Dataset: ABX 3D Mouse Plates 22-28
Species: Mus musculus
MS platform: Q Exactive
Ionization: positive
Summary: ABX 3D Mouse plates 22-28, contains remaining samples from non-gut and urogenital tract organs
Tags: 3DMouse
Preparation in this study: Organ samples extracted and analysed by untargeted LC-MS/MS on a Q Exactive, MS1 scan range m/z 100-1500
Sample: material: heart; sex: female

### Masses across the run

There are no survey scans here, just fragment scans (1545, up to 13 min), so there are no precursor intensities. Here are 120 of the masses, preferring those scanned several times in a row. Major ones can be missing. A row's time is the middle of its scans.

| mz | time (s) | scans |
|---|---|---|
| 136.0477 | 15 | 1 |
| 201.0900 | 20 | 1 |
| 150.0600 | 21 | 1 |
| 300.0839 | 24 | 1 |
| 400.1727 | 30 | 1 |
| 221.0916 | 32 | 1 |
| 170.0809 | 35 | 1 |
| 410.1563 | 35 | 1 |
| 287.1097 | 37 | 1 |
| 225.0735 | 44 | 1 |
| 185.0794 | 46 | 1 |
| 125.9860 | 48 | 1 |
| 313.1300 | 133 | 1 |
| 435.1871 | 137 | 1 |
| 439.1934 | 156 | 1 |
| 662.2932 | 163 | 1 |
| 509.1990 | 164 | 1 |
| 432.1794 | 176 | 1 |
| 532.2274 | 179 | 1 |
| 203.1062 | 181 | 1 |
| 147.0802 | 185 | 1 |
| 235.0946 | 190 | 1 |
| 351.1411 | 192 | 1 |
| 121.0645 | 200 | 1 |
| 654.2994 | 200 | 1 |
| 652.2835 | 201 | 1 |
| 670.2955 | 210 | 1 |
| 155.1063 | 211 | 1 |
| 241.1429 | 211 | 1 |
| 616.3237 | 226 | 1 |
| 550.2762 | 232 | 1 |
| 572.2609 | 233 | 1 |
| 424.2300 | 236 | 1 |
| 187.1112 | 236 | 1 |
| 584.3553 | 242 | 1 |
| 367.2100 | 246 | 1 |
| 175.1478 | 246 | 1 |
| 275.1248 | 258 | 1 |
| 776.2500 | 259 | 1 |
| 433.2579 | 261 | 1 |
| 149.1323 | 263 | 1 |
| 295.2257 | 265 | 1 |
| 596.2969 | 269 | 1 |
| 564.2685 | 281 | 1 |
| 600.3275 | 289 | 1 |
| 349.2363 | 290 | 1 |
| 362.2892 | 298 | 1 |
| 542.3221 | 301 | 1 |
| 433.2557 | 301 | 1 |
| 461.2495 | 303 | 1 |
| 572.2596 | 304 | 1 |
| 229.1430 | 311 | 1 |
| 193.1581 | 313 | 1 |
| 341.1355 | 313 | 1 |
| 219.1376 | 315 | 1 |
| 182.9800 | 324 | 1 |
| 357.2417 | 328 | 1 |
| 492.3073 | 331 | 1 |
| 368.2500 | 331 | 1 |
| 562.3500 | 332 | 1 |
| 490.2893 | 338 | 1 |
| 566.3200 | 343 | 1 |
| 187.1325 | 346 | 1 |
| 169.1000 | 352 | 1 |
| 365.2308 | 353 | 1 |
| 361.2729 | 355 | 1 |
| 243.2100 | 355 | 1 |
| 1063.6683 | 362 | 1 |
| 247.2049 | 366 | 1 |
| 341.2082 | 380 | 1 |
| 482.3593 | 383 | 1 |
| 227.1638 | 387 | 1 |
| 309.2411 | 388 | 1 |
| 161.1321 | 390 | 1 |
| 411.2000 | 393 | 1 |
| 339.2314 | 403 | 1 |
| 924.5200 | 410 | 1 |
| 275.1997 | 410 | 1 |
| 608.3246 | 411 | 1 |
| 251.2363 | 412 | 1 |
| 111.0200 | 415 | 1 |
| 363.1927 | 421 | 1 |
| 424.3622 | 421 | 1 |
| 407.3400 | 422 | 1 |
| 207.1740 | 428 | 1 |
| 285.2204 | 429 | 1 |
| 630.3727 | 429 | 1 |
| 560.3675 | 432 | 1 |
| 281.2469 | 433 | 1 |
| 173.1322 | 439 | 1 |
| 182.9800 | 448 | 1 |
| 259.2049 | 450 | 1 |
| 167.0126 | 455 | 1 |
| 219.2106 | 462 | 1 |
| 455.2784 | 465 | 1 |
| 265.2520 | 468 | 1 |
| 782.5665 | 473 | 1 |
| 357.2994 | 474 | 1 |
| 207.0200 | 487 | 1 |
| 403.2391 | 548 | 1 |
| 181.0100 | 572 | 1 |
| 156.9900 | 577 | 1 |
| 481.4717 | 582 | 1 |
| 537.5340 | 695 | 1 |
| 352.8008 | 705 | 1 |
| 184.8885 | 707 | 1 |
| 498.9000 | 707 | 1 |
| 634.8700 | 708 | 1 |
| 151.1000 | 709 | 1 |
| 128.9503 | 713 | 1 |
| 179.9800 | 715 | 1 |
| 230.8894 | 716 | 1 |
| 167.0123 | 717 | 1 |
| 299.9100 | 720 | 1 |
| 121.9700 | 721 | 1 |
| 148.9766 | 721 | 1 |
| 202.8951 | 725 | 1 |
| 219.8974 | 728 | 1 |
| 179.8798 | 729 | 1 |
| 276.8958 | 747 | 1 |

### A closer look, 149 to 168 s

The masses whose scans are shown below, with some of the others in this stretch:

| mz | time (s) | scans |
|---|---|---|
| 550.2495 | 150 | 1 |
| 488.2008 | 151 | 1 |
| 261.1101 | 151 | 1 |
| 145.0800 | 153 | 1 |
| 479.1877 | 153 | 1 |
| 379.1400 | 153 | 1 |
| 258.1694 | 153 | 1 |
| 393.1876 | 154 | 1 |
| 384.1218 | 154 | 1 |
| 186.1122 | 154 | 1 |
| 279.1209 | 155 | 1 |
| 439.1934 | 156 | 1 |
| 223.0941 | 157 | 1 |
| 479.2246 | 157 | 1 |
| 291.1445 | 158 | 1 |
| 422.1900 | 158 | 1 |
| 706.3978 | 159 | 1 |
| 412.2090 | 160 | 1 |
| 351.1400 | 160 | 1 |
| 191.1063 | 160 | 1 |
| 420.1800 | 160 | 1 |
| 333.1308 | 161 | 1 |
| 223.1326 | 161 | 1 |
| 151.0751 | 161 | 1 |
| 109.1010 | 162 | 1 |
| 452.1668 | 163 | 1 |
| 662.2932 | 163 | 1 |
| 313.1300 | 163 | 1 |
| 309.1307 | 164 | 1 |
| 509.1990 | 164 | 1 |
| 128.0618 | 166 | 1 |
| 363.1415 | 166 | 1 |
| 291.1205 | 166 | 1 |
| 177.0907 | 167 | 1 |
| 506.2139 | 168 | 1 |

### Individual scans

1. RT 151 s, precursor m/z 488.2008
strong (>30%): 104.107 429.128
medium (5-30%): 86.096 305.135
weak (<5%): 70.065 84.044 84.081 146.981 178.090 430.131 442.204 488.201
Neutral losses: C3H9N to 429.128. By mass alone: 104.107 C5H14NO+, 86.096 C5H12N+. Candidate ion formulas, none certain: C20H36NNaO9P+, score 0.27. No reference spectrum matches.

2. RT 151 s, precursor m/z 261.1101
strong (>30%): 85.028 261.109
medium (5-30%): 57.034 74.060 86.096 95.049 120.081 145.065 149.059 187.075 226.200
By mass alone: 120.081 C8H10N+, 95.049 C6H7O+, 86.096 C5H12N+, 85.028 C4H5O2+, 74.060 C3H8NO+, 57.034 C3H5O+. Formula: undetermined. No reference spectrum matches.

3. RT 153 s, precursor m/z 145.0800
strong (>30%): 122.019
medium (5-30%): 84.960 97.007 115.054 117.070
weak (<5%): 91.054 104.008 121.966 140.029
Formula: undetermined. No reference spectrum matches.

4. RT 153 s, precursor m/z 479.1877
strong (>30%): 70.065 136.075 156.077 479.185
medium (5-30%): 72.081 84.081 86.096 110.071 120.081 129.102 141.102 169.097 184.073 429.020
By mass alone: 169.097 C8H13N2O2+, 156.077 C6H10N3O2+, 141.102 C7H13N2O+, 136.075 C8H10NO+, 120.081 C8H10N+, 110.071 C5H8N3+, 86.096 C5H12N+, 84.081 C5H10N+, 72.081 C4H10N+, 70.065 C4H8N+. Formula: undetermined. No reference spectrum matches.

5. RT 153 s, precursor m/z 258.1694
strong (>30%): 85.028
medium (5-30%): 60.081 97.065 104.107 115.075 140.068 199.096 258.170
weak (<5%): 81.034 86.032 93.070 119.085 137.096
Fragments are those of a acylcarnitine. Mass fits CAR 6:1, C13H23NO4, as [M+H]+.
Peak assignments:
- 60.081 = C3H10N+ (loss of C10H14O4)
- 85.028 = C4H5O2+ (loss of C9H19NO2)
- 97.065 = C6H9O+ (loss of C7H15NO3)
- 104.107 = C5H14NO+ (loss of C8H10O3)
- 115.075 = C6H11O2+ (loss of C7H13NO2)
- 199.096 = C10H15O4+ (loss of C3H9N)
- 258.170 = precursor

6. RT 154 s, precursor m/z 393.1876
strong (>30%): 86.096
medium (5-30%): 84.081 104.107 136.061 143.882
By mass alone: 104.107 C5H14NO+, 86.096 C5H12N+, 84.081 C5H10N+. Formula: undetermined. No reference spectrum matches.

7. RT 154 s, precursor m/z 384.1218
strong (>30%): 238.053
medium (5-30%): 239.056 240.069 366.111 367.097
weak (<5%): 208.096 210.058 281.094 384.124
Ion C16H22N3O6S+, likely [M+H]+ of C16H21N3O6S; structure open. Estimated probability 0.97. Likely class: Carboxylic acids and derivatives.
Peak assignments:
- 208.096 = C11H14NO3+ (loss of C5H8N2O3S)
- 238.053 = C11H12NO3S+ (loss of C5H10N2O3)
- 240.069 = C11H14NO3S+ (loss of C5H8N2O3)
- 366.111 = C16H20N3O5S+ (loss of H2O)
- 384.124 = precursor

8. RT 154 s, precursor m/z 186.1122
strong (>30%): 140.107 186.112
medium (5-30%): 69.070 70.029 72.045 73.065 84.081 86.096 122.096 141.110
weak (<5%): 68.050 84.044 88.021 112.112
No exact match. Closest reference: 2-methyl-2-(piperidin-1-yl)propanoic acid, CC(C)(C(=O)O)N1CCCCC1 ([M+H]+ 172.1332), shifted by +13.9793 (+O -H2). Likely C9H15NO3, observed as [M+H]+. The link is tentative.
Peak assignments:
- 69.070 = C5H9+ (loss of C4H7NO3)
- 70.029 = C3H4NO+ (loss of C6H12O2)
- 72.045 = C3H6NO+ (loss of C6H10O2)
- 84.044 = C4H6NO+ (loss of C5H10O2)
- 84.081 = C5H10N+ (loss of C4H6O3)
- 86.096 = C5H12N+ (loss of C4H4O3)
- 140.107 = C8H14NO+ (loss of CH2O2)
- 186.112 = precursor

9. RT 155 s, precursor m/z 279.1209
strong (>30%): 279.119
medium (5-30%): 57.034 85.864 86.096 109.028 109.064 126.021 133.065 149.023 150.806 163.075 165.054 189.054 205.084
By mass alone: 109.064 C7H9O+, 109.028 C6H5O2+, 86.096 C5H12N+, 57.034 C3H5O+. Formula: undetermined. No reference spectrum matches.

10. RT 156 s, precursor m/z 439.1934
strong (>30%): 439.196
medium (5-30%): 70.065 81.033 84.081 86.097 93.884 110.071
By mass alone: 110.071 C5H8N3+, 86.097 C5H12N+, 84.081 C5H10N+, 81.033 C5H5O+, 70.065 C4H8N+. Formula: undetermined. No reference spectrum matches.

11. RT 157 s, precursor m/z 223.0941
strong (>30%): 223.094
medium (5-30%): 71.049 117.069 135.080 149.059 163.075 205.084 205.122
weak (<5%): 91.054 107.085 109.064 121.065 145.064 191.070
Ion formula probably C10H16NaO4+. The call may need more than this one scan. Estimated probability 0.56.
Peak assignments:
- 71.049 = C4H7O+ (loss of C6H9NaO3)
- 91.054 = C7H7+
- 107.085 = C8H11+ (loss of C2H5NaO4)
- 109.064 = C7H9O+ (loss of C3H7NaO3)
- 117.069 = C9H9+
- 121.065 = C8H9O+
- 135.080 = C9H11O+
- 145.064 = C10H9O+
- 149.059 = C9H9O2+
- 163.075 = C10H11O2+
- 205.084 = C10H14NaO3+ (loss of H2O)
- 223.094 = precursor

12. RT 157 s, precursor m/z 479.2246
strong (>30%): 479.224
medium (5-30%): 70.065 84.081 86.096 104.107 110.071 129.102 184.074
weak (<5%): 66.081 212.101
By mass alone: 129.102 C6H13N2O+, 110.071 C5H8N3+, 104.107 C5H14NO+, 86.096 C5H12N+, 84.081 C5H10N+, 70.065 C4H8N+. Formula: undetermined. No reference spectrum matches.

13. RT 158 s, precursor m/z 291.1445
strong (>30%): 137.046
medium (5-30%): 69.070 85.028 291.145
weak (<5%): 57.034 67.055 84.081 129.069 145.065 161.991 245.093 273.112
Candidate ion formulas, none certain: C14H19N4O3+, score 0.75. The first would be C14H18N4O3 as [M+H]+. Assuming C14H19N4O3+: peaks explained: 137.046 C5H5N4O+, 85.028 C4H5O2+, 69.070 C5H9+. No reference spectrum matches.

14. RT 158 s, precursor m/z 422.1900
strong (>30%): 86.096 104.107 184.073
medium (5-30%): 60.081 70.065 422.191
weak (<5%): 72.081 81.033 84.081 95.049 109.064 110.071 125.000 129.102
By mass alone: 104.107 C5H14NO+, 86.096 C5H12N+, 70.065 C4H8N+, 60.081 C3H10N+. Formula: undetermined. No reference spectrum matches.

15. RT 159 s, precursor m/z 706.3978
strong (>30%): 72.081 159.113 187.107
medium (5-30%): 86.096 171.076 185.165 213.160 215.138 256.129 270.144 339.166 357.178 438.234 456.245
Ion C30H56N7O12+, likely [M+H]+ of C30H55N7O12; structure open. Estimated probability 0.73.
Chance of each structure for C30H55N7O12 [M+H]+:
- CC(C)CC(NC(=O)C(NC(=O)C(CO)NC(=O)C(NC(=O)C(NC(=O)C(N)CO)C(C)C)C(C)O)C(C)C)C(=O)NC(C(=O)O)C(C)O (in silico) (0.17)
- not listed (0.83)
Peak assignments:
- 72.081 = C4H10N+
- 86.096 = C5H12N+
- 159.113 = C7H15N2O2+
- 171.076 = C7H11N2O3+
- 185.165 = C10H21N2O+
- 187.107 = C8H15N2O3+
- 213.160 = C11H21N2O2+
- 215.138 = C10H19N2O3+
- 256.129 = C11H18N3O4+
- 270.144 = C12H20N3O4+

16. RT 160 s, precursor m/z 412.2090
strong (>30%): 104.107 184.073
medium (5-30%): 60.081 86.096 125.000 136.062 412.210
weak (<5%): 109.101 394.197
A weak lead: LPC 9:1;O, C17H34NO8P, [M+H]+. Estimated probability 0.76.
Peak assignments:
- 60.081 = C3H10N+
- 86.096 = C5H12N+
- 104.107 = C5H14NO+
- 109.101 = C8H13+
- 125.000 = C2H6O4P+
- 184.073 = C5H15NO4P+
- 394.197 = C17H33NO7P+ (loss of H2O)
- 412.210 = precursor

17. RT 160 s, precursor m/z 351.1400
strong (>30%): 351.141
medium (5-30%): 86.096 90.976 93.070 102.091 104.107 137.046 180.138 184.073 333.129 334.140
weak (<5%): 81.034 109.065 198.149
Neutral losses: H2O to 333.129. By mass alone: 109.065 C7H9O+, 104.107 C5H14NO+, 102.091 C5H12NO+, 93.070 C7H9+, 86.096 C5H12N+, 81.034 C5H5O+. Formula: undetermined. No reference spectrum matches.

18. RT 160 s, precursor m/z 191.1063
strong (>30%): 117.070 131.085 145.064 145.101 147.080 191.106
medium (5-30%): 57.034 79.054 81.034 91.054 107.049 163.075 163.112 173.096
Ion formula C12H15O2+; adduct and structure open. Estimated probability 1.00.
Peak assignments:
- 57.034 = C3H5O+ (loss of C9H10O)
- 79.054 = C6H7+ (loss of C6H8O2)
- 81.034 = C5H5O+ (loss of C7H10O)
- 91.054 = C7H7+ (loss of C5H8O2)
- 107.049 = C7H7O+ (loss of C5H8O)
- 117.070 = C9H9+ (loss of C3H6O2)
- 131.085 = C10H11+ (loss of C2H4O2)
- 145.064 = C10H9O+ (loss of C2H6O)
- 145.101 = C11H13+ (loss of CH2O2)
- 147.080 = C10H11O+ (loss of C2H4O)
- 163.075 = C10H11O2+ (loss of C2H4)
- 163.112 = C11H15O+ (loss of CO)
- 173.096 = C12H13O+ (loss of H2O)
- 191.106 = precursor

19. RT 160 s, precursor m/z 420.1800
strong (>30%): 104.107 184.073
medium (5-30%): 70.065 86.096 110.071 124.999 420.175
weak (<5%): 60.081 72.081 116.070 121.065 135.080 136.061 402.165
By mass alone: 110.071 C5H8N3+, 104.107 C5H14NO+, 86.096 C5H12N+, 70.065 C4H8N+. Formula: undetermined. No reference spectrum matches.

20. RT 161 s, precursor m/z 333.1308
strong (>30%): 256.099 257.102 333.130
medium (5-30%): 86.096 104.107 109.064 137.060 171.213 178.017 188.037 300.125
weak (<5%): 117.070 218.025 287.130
By mass alone: 137.060 C8H9O2+, 104.107 C5H14NO+, 86.096 C5H12N+. Formula: undetermined. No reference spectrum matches.

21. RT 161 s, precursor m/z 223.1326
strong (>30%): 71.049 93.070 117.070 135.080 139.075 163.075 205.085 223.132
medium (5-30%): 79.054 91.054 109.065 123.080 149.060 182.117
Ion formula C13H19O3+; adduct and structure open. Estimated probability 0.97.
Peak assignments:
- 71.049 = C4H7O+ (loss of C9H12O2)
- 79.054 = C6H7+ (loss of C7H12O3)
- 91.054 = C7H7+ (loss of C6H12O3)
- 93.070 = C7H9+ (loss of C6H10O3)
- 109.065 = C7H9O+ (loss of C6H10O2)
- 117.070 = C9H9+ (loss of C4H10O3)
- 123.080 = C8H11O+ (loss of C5H8O2)
- 135.080 = C9H11O+ (loss of C4H8O2)
- 139.075 = C8H11O2+ (loss of C5H8O)
- 149.060 = C9H9O2+ (loss of C4H10O)
- 163.075 = C10H11O2+ (loss of C3H8O)
- 223.132 = precursor

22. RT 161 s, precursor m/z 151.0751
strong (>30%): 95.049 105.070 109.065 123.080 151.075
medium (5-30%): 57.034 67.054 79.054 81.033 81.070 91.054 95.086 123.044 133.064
Ion formula C9H11O2+; adduct and structure open. Estimated probability 1.00.
Peak assignments:
- 57.034 = C3H5O+ (loss of C6H6O)
- 67.054 = C5H7+ (loss of C4H4O2)
- 79.054 = C6H7+ (loss of C3H4O2)
- 81.033 = C5H5O+ (loss of C4H6O)
- 81.070 = C6H9+ (loss of C3H2O2)
- 91.054 = C7H7+ (loss of C2H4O2)
- 95.049 = C6H7O+ (loss of C3H4O)
- 95.086 = C7H11+ (loss of C2O2)
- 105.070 = C8H9+ (loss of CH2O2)
- 109.065 = C7H9O+ (loss of C2H2O)
- 123.044 = C7H7O2+ (loss of C2H4)
- 123.080 = C8H11O+ (loss of CO)
- 133.064 = C9H9O+ (loss of H2O)
- 151.075 = precursor

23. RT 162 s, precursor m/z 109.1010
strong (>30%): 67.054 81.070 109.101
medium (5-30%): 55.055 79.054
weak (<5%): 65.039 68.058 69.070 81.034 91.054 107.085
Ion formula C8H13+; adduct and structure open. Estimated probability 1.00.
Peak assignments:
- 55.055 = C4H7+ (loss of C4H6)
- 67.054 = C5H7+ (loss of C3H6)
- 69.070 = C5H9+ (loss of C3H4)
- 79.054 = C6H7+ (loss of C2H6)
- 81.070 = C6H9+ (loss of C2H4)
- 109.101 = precursor

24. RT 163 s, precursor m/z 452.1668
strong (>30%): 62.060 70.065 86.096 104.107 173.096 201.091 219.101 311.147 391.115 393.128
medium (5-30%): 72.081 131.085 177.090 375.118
Neutral losses: C2H8NO4P to 311.147. By mass alone: 131.085 C10H11+, 104.107 C5H14NO+, 86.096 C5H12N+, 72.081 C4H10N+, 70.065 C4H8N+, 62.060 C2H8NO+. Formula: undetermined. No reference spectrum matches.

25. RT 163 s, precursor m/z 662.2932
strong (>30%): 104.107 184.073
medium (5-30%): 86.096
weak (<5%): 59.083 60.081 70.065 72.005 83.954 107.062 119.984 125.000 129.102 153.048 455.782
By mass alone: 104.107 C5H14NO+, 86.096 C5H12N+. Formula: undetermined. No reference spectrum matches.

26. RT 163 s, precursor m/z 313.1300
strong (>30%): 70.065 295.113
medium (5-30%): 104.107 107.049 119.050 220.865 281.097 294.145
By mass alone: 107.049 C7H7O+, 104.107 C5H14NO+, 70.065 C4H8N+. Formula: undetermined. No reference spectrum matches.

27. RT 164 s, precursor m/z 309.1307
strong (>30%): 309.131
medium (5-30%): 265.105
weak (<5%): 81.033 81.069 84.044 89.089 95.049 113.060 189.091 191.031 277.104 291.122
Ion formula probably C14H22NaO6+. This scan alone may not settle the call. Estimated probability 0.72.
Peak assignments:
- 81.033 = C5H5O+
- 81.069 = C6H9+
- 95.049 = C6H7O+
- 113.060 = C6H9O2+ (loss of C8H13NaO4)
- 189.091 = C12H13O2+
- 191.031 = C8H8NaO4+ (loss of C6H14O2)
- 265.105 = C12H18NaO5+ (loss of C2H4O)
- 277.104 = C13H18NaO5+ (loss of CH4O)
- 309.131 = precursor

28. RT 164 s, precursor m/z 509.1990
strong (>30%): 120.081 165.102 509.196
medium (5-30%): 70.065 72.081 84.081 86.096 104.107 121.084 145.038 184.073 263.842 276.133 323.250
By mass alone: 165.102 C9H13N2O+, 120.081 C8H10N+, 104.107 C5H14NO+, 86.096 C5H12N+, 84.081 C5H10N+, 72.081 C4H10N+, 70.065 C4H8N+. Formula: undetermined. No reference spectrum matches.

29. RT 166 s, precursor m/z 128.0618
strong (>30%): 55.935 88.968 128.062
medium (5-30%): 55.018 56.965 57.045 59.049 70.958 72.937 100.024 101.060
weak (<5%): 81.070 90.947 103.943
Likely inorganic or metal-containing ion. Estimated probability 0.80.

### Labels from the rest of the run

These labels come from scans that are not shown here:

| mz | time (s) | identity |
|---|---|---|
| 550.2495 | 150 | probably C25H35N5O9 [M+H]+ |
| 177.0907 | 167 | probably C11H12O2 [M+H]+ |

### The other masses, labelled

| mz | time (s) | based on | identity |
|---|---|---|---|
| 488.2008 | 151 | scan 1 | not assigned |
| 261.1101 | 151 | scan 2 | not assigned |
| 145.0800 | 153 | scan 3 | not assigned |
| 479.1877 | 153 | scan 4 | not assigned |
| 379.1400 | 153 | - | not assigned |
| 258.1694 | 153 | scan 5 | CAR 6:1, C13H23NO4 [M+H]+ |
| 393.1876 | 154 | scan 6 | not assigned |
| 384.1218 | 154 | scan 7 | probably C16H21N3O6S [M+H]+ |
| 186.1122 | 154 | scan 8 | probably C9H15NO3 [M+H]+ |
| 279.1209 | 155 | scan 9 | not assigned |
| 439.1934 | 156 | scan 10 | not assigned |
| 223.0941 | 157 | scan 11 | tentatively C10H16NaO4+ |
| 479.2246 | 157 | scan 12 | not assigned |
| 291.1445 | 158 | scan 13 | not assigned |
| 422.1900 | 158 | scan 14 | not assigned |
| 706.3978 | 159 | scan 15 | probably C30H55N7O12 [M+H]+ |
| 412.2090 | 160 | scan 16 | tentatively LPC 9:1;O, C17H34NO8P [M+H]+ |
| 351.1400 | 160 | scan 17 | not assigned |
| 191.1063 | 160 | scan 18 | C12H15O2+ |
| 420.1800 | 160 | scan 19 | not assigned |
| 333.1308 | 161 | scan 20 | not assigned |
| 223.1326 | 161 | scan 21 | C13H19O3+ |
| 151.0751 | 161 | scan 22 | C9H11O2+ |
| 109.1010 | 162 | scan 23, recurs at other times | C8H13+ (perhaps background, or a peak's tail) |
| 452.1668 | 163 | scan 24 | not assigned |
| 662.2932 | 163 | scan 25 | not assigned |
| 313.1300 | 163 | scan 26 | not assigned |
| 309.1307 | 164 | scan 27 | tentatively C14H22NaO6+ |
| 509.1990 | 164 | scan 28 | not assigned |
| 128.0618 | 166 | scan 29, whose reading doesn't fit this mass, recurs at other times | not assigned (perhaps background, or a peak's tail) |
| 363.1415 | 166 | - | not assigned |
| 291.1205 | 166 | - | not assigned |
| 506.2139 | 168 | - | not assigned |